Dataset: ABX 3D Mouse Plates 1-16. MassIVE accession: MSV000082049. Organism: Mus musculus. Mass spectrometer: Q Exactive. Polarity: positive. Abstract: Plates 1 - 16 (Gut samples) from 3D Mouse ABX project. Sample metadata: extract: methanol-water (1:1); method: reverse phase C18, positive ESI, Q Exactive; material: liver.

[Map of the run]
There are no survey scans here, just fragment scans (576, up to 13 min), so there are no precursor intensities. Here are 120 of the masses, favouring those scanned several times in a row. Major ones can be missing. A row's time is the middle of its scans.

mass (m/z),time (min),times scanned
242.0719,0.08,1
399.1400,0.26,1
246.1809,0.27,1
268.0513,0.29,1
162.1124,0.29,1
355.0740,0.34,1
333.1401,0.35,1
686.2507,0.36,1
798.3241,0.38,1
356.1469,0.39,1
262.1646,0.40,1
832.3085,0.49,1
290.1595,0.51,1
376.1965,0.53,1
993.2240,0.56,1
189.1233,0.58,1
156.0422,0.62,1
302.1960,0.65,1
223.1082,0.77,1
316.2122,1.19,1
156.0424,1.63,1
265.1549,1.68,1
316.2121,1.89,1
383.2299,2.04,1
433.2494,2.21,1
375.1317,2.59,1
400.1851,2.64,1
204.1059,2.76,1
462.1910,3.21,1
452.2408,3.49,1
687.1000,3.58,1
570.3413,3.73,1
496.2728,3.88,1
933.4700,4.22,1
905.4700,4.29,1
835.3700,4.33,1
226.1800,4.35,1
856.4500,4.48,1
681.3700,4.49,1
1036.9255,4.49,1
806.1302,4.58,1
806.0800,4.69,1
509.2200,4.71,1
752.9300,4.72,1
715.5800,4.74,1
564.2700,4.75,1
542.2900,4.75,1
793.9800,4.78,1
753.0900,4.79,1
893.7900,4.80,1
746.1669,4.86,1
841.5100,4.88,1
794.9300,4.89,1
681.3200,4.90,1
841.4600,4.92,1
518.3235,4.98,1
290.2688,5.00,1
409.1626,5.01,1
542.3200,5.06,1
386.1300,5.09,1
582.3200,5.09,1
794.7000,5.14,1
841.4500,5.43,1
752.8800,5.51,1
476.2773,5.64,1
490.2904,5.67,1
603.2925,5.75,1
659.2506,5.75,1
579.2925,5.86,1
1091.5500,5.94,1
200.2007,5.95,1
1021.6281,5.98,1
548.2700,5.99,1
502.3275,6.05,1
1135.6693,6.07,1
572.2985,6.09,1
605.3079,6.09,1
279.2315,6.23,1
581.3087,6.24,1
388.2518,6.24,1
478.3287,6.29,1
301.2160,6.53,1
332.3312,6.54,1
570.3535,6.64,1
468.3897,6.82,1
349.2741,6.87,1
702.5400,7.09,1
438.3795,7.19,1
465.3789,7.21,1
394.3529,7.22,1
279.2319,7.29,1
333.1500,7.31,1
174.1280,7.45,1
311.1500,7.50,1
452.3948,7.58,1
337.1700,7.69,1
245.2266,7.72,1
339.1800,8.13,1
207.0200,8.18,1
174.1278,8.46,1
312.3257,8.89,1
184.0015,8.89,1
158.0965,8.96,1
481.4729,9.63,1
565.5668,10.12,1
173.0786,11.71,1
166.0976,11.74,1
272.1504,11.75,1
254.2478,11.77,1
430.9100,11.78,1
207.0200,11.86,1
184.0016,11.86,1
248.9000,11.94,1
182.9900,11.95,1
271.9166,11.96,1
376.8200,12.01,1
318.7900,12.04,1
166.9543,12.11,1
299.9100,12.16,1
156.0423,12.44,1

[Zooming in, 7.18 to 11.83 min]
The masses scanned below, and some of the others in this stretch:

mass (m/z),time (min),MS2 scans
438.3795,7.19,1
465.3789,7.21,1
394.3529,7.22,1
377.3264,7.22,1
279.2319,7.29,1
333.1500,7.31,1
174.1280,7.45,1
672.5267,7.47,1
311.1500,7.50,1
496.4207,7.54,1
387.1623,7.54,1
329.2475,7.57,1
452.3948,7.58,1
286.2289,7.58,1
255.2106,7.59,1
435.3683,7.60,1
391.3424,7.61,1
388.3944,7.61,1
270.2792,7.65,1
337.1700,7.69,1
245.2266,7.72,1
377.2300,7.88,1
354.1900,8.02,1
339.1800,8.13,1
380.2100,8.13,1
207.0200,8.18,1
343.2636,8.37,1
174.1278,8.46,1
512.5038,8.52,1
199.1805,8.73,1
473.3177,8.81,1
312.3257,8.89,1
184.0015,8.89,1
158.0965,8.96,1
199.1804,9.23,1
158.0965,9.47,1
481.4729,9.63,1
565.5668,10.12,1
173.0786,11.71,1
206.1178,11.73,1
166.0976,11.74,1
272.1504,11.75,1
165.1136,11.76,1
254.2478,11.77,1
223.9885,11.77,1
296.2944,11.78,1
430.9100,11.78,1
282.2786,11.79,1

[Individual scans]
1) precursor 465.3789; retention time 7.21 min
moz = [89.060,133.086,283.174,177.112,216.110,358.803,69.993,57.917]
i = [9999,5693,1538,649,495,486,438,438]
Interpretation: Likely formula C25H52O7 ([M+H]+, ion C25H53O7+). Confidence 0.98.
Possible structures for C25H52O7 [M+H]+ (probability):
  CCCCCCCCCCCCCOCCOCCOCCOCCOCCOCCO: 0.18
  CCCCCCCCCCCC(C)OCCOCCOCCOCCOCCOCCO (in silico): 0.09
  other: 0.73

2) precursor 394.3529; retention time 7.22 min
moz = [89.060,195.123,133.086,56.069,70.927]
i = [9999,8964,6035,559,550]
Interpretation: Likely formula C21H44O5 ([M+NH4]+, ion C21H48NO5+). Confidence 0.97.
Possible structures for C21H44O5 [M+NH4]+ (probability):
  2-[2-[2-(2-tridecoxyethoxy)ethoxy]ethoxy]ethanol, CCCCCCCCCCCCCOCCOCCOCCOCCO: 0.13
  2-[2-[2-(2-tridecan-7-yloxyethoxy)ethoxy]ethoxy]ethanol, CCCCCCC(CCCCCC)OCCOCCOCCOCCO: 0.06
  CCCCCCCCCCCC(C)OCCOCCOCCOCCO (in silico): 0.04
  other: 0.77
Assigned peaks:
  195.123 C8H19O5+

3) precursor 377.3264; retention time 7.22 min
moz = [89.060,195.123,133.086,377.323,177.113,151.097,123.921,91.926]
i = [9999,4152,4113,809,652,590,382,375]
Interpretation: Elutes with scan 2, and together they fit one molecule, C21H44O5, as [M+NH4]+ there and [M+H]+ here. That would make the ion C21H45O5+.
Possible structures for C21H44O5 [M+H]+ (probability):
  2-[2-[2-(2-tridecoxyethoxy)ethoxy]ethoxy]ethanol, CCCCCCCCCCCCCOCCOCCOCCOCCO: 0.46
  2-[2-[2-[2-(11-methyldodecoxy)ethoxy]ethoxy]ethoxy]ethanol, CC(C)CCCCCCCCCCOCCOCCOCCOCCO: 0.03
  other: 0.51
Assigned peaks:
  377.323 precursor
  195.123 C8H19O5+
  151.097 C6H15O4+

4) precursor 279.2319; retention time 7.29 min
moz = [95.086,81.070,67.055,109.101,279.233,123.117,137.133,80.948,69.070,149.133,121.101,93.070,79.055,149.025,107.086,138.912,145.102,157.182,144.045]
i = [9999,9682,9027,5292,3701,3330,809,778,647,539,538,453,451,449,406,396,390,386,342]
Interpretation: The ion is C18H31O2+. Confidence 1.00. Class: Fatty Acyls.
Assigned peaks:
  279.233 precursor
  149.133 C11H17+
  137.133 C10H17+
  123.117 C9H15+
  121.101 C9H13+
  109.101 C8H13+
  107.086 C8H11+
  95.086 C7H11+
  93.070 C7H9+
  81.070 C6H9+
  79.055 C6H7+
  69.070 C5H9+
  67.055 C5H7+

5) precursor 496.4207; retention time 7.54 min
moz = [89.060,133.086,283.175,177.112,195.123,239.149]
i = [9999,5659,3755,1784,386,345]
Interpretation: Likely formula C26H54O7 ([M+NH4]+, ion C26H58NO7+). Confidence 0.92.
Assigned peaks:
  283.175 C12H27O7+

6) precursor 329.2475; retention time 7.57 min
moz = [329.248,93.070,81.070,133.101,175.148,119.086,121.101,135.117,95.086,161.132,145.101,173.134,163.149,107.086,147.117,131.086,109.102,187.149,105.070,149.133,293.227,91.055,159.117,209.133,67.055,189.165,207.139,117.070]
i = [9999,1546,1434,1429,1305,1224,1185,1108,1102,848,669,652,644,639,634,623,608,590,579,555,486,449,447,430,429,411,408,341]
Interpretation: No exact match. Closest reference: FA 20:4;O ([M+H-H2O]+ 303.2319), shifted by +26.0157 (+C2H2). That gives C22H33O2+. Probably C2H2 more (two carbons and a double bond); the site is not known. The link is tentative.
Assigned peaks:
  329.248 precursor
  293.227 C22H29+
  207.139 C13H19O2+
  187.149 C14H19+
  175.148 C13H19+
  163.149 C12H19+
  161.132 C12H17+
  159.117 C12H15+
  149.133 C11H17+
  147.117 C11H15+
  145.101 C11H13+
  135.117 C10H15+
  133.101 C10H13+
  131.086 C10H11+
  121.101 C9H13+
  119.086 C9H11+
  117.070 C9H9+
  109.102 C8H13+
  107.086 C8H11+
  105.070 C8H9+
  95.086 C7H11+
  93.070 C7H9+
  91.055 C7H7+
  81.070 C6H9+
  67.055 C5H7+

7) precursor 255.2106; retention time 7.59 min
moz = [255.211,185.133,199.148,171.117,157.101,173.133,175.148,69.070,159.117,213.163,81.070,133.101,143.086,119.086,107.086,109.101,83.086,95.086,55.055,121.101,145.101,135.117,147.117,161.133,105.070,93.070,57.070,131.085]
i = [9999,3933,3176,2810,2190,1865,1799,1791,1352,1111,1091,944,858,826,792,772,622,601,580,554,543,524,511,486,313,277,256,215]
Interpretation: The ion is C19H27+. Confidence 0.99.
Assigned peaks:
  255.211 precursor
  213.163 C16H21+
  199.148 C15H19+
  185.133 C14H17+
  175.148 C13H19+
  173.133 C13H17+
  171.117 C13H15+
  161.133 C12H17+
  159.117 C12H15+
  157.101 C12H13+
  147.117 C11H15+
  145.101 C11H13+
  143.086 C11H11+
  135.117 C10H15+
  133.101 C10H13+
  131.085 C10H11+
  121.101 C9H13+
  119.086 C9H11+
  109.101 C8H13+
  107.086 C8H11+
  105.070 C8H9+
  95.086 C7H11+
  93.070 C7H9+
  83.086 C6H11+
  81.070 C6H9+
  69.070 C5H9+
  57.070 C4H9+
  55.055 C4H7+

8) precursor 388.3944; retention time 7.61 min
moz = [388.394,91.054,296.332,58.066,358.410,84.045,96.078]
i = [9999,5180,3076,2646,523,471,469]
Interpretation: N-Benzyldimethylstearyl ammonium, CCCCCCCCCCCCCCCCCC[N+](C)(C)Cc1ccccc1 or a close isomer (C27H50N, [M]+). Confidence 0.96. Class: Benzene and substituted derivatives.
Assigned peaks:
  388.394 precursor
  296.332 C20H42N+
  91.054 C7H7+
  58.066 C3H8N+

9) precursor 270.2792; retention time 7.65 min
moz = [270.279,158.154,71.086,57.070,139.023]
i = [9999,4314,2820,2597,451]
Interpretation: Likely formula C17H35NO ([M+H]+, ion C17H36NO+). Confidence 0.97.
Possible structures for C17H35NO [M+H]+ (probability):
  N,N-bis(2-ethylhexyl)formamide, CCCCC(CC)CN(C=O)CC(CC)CCCC: 0.28
  N,N-dioctylformamide, CCCCCCCCN(C=O)CCCCCCCC: 0.06
  N-octylnonanamide, CCCCCCCCNC(=O)CCCCCCCC: 0.04
  other: 0.62
Assigned peaks:
  270.279 precursor
  158.154 C9H20NO+
  71.086 C5H11+
  57.070 C4H9+

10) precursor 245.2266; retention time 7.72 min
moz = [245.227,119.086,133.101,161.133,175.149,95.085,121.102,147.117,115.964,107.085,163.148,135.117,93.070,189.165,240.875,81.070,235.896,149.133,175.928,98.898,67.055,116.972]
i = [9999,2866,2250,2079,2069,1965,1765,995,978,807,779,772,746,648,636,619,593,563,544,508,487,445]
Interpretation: The ion is C18H29+. Confidence 1.00.
Possible structures for C18H30O [M+H-H2O]+ (probability):
  octadeca-7,9,12,15-tetraen-6-ol, CCC=CCC=CCC=CC=CC(O)CCCCC: 0.44
  octadeca-3,6,10,12-tetraen-9-ol, CCC=CCC=CCC(O)C=CC=CCCCCC: 0.06
  octadeca-4,6,9,12-tetraen-3-ol, CCCCCC=CCC=CCC=CC=CC(O)CC: 0.04
  other: 0.46
Assigned peaks:
  245.227 precursor
  175.149 C13H19+
  163.148 C12H19+
  161.133 C12H17+
  149.133 C11H17+
  147.117 C11H15+
  135.117 C10H15+
  133.101 C10H13+
  121.102 C9H13+
  119.086 C9H11+
  107.085 C8H11+
  95.085 C7H11+
  93.070 C7H9+
  81.070 C6H9+
  67.055 C5H7+

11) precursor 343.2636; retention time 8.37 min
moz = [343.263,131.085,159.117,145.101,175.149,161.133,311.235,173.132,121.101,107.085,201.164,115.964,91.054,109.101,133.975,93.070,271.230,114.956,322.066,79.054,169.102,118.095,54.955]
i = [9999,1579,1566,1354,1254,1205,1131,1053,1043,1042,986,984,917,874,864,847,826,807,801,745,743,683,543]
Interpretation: The ion is C23H35O2+. Confidence 0.93.
Possible structures for C23H34O2 [M+H]+ (probability):
  14-hydroxytricosa-5,8,11,15,17,20-hexaen-2-one, CCC=CCC=CC=CC(O)CC=CCC=CCC=CCCC(C)=O: 0.13
  other: 0.87
Assigned peaks:
  343.263 precursor
  201.164 C15H21+
  175.149 C13H19+
  173.132 C13H17+
  161.133 C12H17+
  159.117 C12H15+
  145.101 C11H13+
  131.085 C10H11+
  121.101 C9H13+
  109.101 C8H13+
  107.085 C8H11+
  93.070 C7H9+
  91.054 C7H7+
  79.054 C6H7+

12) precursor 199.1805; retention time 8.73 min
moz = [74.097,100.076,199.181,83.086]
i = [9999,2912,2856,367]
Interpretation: Likely formula C11H22N2O ([M+H]+, ion C11H23N2O+). Confidence 0.96. Class: Organic carbonic acids and derivatives.
Possible structures for C11H22N2O [M+H]+ (probability):
  3-cyclohexyl-1,1-diethylurea, CCN(CC)C(=O)NC1CCCCC1: 0.20
  other: 0.80
Assigned peaks:
  199.181 precursor
  100.076 C5H10NO+
  74.097 C4H12N+

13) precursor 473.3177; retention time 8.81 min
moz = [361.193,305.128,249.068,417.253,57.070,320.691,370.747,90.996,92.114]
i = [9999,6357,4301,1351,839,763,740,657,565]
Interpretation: Likely formula C29H45O3P ([M+H]+, ion C29H46O3P+). Confidence 0.90. Class: Benzene and substituted derivatives.
Possible structures for C29H45O3P [M+H]+ (probability):
  CC(C)(C)c1ccc(OP(C)(=O)Oc2ccc(C(C)(C)C)cc2C(C)(C)C)c(C(C)(C)C)c1: 0.25
  bis(2,4-ditert-butylphenyl) methyl phosphite, COP(Oc1ccc(C(C)(C)C)cc1C(C)(C)C)Oc1ccc(C(C)(C)C)cc1C(C)(C)C: 0.14
  Cc1cc(C(C)(C)C)c(OP(O)Oc2ccc(C(C)(C)C)cc2C(C)(C)C)c(C(C)(C)C)c1: 0.11
  other: 0.50
Assigned peaks:
  361.193 C21H30O3P+
  249.068 C13H14O3P+
  57.070 C4H9+

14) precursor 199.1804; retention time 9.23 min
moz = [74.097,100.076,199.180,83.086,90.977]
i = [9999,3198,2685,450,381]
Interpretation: Likely formula C11H22N2O ([M+H]+, ion C11H23N2O+). Confidence 0.96.
Possible structures for C11H22N2O [M+H]+ (probability):
  3-cyclohexyl-1,1-diethylurea, CCN(CC)C(=O)NC1CCCCC1: 0.20
  other: 0.80
Assigned peaks:
  199.180 precursor
  100.076 C5H10NO+
  83.086 C6H11+
  74.097 C4H12N+

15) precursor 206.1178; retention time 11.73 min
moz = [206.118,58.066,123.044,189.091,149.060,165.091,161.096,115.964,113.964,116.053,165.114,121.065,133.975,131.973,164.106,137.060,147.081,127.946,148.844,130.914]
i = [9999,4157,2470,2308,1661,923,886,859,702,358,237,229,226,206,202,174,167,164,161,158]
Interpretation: The ion is C12H16NO2+. Confidence 0.99.
Assigned peaks:
  206.118 precursor
  189.091 C12H13O2+
  165.091 C10H13O2+
  164.106 C10H14NO+
  161.096 C11H13O+
  149.060 C9H9O2+
  147.081 C10H11O+
  137.060 C8H9O2+
  123.044 C7H7O2+
  121.065 C8H9O+
  58.066 C3H8N+

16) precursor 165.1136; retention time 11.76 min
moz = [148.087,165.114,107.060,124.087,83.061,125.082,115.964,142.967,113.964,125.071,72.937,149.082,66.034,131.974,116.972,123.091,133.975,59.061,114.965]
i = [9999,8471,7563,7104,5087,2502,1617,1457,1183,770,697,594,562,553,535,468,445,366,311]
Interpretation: The ion is C8H13N4+. Confidence 1.00.
Assigned peaks:
  165.114 precursor
  149.082 C7H9N4+
  148.087 C8H10N3+
  125.082 C5H9N4+
  124.087 C6H10N3+
  123.091 C7H11N2+
  107.060 C6H7N2+
  83.061 C4H7N2+
  66.034 C4H4N+

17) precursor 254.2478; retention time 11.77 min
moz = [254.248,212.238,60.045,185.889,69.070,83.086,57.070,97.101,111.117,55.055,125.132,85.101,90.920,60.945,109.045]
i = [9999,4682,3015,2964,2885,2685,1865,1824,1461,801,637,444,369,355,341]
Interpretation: The ion is C16H32NO+. Confidence 1.00.
Possible structures (probability):
  N-[(Z)-tetradec-9-enyl]acetamide, CCCCC=CCCCCCCCCNC(C)=O as [M+H]+: 0.18
  N-(3-hydroxytetradecan-2-yl)acetamide, CCCCCCCCCCCC(O)C(C)NC(C)=O as [M+H-H2O]+: 0.11
  other: 0.71
Assigned peaks:
  254.248 precursor
  212.238 C14H30N+
  125.132 C9H17+
  111.117 C8H15+
  97.101 C7H13+
  85.101 C6H13+
  83.086 C6H11+
  69.070 C5H9+
  60.045 C2H6NO+
  57.070 C4H9+
  55.055 C4H7+

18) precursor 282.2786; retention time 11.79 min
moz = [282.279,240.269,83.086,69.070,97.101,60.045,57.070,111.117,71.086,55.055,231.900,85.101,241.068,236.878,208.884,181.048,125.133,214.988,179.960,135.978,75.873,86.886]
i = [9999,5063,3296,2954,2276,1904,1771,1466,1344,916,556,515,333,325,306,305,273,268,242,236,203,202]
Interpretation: The ion is C18H36NO+. Confidence 1.00.
Possible structures (probability):
  N-[(E)-hexadec-2-enyl]acetamide, CCCCCCCCCCCCCC=CCNC(C)=O as [M+H]+: 0.44
  N-[(2S,3R)-3-hydroxyhexadecan-2-yl]acetamide, CCCCCCCCCCCCCC(O)C(C)NC(C)=O as [M+H-H2O]+: 0.08
  other: 0.48
Assigned peaks:
  282.279 precursor
  240.269 C16H34N+
  125.133 C9H17+
  111.117 C8H15+
  97.101 C7H13+
  85.101 C6H13+
  83.086 C6H11+
  71.086 C5H11+
  69.070 C5H9+
  60.045 C2H6NO+
  57.070 C4H9+
  55.055 C4H7+

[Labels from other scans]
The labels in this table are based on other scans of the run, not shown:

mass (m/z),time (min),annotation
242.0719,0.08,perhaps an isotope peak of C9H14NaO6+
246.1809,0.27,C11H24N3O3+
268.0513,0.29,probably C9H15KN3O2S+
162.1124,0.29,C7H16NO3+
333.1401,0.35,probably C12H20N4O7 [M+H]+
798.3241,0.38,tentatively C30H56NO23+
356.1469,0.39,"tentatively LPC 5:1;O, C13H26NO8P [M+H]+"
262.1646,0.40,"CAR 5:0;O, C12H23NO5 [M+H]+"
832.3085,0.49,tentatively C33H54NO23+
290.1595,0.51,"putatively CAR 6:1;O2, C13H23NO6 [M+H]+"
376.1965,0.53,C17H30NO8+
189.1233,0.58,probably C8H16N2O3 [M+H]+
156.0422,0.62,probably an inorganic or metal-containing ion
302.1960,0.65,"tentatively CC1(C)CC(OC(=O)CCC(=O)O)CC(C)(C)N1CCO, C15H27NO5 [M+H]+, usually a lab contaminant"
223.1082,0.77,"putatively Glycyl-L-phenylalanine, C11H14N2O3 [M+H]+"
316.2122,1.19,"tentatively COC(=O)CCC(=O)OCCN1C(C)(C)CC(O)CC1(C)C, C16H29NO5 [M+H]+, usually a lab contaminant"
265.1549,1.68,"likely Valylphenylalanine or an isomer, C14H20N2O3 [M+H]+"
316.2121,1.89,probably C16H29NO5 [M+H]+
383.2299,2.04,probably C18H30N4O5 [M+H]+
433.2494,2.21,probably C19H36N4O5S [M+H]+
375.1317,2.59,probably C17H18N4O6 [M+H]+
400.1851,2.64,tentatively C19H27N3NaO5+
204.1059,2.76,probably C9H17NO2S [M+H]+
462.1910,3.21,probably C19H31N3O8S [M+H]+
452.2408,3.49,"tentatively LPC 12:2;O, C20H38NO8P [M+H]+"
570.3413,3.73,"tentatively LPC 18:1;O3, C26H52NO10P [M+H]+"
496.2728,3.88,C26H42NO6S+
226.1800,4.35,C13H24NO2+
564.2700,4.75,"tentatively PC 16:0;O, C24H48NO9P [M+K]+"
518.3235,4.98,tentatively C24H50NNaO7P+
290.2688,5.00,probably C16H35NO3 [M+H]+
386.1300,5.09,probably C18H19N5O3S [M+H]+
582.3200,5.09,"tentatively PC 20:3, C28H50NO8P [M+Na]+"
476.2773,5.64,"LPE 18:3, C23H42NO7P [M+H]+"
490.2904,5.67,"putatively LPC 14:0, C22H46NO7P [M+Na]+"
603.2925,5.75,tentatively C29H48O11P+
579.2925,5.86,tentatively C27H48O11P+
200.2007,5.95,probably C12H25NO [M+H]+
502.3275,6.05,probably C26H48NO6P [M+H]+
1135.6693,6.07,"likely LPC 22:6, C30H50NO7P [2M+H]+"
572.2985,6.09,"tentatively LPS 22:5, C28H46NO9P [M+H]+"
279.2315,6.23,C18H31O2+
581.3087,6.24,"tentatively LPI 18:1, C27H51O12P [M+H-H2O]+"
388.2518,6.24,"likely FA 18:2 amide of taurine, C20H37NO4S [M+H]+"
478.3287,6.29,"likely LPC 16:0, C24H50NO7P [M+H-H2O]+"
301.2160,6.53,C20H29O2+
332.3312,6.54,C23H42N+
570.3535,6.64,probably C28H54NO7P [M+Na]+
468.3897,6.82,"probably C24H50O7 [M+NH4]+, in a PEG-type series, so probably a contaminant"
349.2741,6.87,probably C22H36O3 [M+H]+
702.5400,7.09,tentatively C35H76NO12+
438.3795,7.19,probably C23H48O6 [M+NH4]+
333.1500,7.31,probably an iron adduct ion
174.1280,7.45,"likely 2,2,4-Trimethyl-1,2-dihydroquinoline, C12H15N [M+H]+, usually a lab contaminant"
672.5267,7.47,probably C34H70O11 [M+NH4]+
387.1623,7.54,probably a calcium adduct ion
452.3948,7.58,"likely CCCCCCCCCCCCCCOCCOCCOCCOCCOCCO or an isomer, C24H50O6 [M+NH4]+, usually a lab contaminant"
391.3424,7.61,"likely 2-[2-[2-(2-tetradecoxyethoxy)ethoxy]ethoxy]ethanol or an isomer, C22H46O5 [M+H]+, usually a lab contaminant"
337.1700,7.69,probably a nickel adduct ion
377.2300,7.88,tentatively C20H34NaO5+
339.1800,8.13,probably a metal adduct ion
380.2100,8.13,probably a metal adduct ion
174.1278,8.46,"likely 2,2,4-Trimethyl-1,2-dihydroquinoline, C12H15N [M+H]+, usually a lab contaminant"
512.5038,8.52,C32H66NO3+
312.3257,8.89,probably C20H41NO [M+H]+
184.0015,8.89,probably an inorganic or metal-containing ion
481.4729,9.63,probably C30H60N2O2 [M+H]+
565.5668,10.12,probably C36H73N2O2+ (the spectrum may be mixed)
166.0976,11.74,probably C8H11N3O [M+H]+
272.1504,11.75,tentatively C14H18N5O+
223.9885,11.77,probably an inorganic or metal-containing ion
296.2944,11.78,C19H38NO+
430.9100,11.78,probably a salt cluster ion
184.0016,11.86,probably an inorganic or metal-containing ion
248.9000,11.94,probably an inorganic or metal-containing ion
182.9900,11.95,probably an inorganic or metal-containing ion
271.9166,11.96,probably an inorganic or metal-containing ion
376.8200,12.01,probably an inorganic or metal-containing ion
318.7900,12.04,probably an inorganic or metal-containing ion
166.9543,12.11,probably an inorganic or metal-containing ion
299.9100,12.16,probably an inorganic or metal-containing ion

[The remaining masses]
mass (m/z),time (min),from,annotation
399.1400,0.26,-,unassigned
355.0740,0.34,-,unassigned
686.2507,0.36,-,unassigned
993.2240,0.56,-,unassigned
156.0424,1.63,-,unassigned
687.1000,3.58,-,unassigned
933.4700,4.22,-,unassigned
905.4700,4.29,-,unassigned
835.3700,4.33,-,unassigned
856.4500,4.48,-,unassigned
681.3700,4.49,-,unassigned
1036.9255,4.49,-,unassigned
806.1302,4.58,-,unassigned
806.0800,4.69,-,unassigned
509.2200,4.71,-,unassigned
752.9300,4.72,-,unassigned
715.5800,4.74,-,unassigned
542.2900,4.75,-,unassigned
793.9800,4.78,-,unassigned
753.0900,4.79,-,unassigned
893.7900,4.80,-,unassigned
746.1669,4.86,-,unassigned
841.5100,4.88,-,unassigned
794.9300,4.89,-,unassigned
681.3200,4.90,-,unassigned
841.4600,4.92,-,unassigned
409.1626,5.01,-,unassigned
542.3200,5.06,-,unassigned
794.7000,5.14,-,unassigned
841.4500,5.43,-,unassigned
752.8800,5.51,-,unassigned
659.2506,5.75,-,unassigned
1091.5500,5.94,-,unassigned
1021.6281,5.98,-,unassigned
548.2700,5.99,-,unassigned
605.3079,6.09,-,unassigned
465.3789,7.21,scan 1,probably C25H52O7 [M+H]+
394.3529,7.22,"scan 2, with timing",probably [M+NH4]+ of the molecule that gives 377.3264 (C21H44O5)
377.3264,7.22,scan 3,probably C21H44O5 [M+H]+
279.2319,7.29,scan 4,C18H31O2+
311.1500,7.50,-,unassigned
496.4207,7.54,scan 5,"probably C26H54O7 [M+NH4]+, in a PEG-type series, so probably a contaminant"
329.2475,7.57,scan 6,C22H33O2+
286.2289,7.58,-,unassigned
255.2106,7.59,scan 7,C19H27+
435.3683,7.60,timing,"probably [M+H]+ of the molecule that gives 452.3948 (likely CCCCCCCCCCCCCCOCCOCCOCCOCCOCCO or an isomer), usually a lab contaminant"
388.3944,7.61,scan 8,"N-Benzyldimethylstearyl ammonium or an isomer, C27H50N [M]+, usually a lab contaminant"
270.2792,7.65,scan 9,probably C17H35NO [M+H]+
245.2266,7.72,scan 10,C18H29+
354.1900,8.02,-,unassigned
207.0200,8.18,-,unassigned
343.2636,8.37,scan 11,C23H35O2+
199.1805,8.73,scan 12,probably C11H22N2O [M+H]+
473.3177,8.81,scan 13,probably C29H45O3P [M+H]+
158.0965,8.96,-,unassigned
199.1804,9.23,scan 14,probably C11H22N2O [M+H]+
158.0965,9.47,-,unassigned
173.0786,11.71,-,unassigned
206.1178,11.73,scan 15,C12H16NO2+
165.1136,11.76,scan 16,C8H13N4+
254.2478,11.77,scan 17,C16H32NO+
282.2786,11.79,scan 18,C18H36NO+
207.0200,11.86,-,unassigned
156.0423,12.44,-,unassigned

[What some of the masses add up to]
- At 7.22 min, 2 masses probably come from one molecule, C21H44O5: 377.3264 [M+H]+ and 394.3529 [M+NH4]+.
- At 7.58 min, 2 masses probably come from one molecule, likely CCCCCCCCCCCCCCOCCOCCOCCOCCOCCO or an isomer (C24H50O6), usually a lab contaminant: 452.3948 [M+NH4]+ and 435.3683 [M+H]+.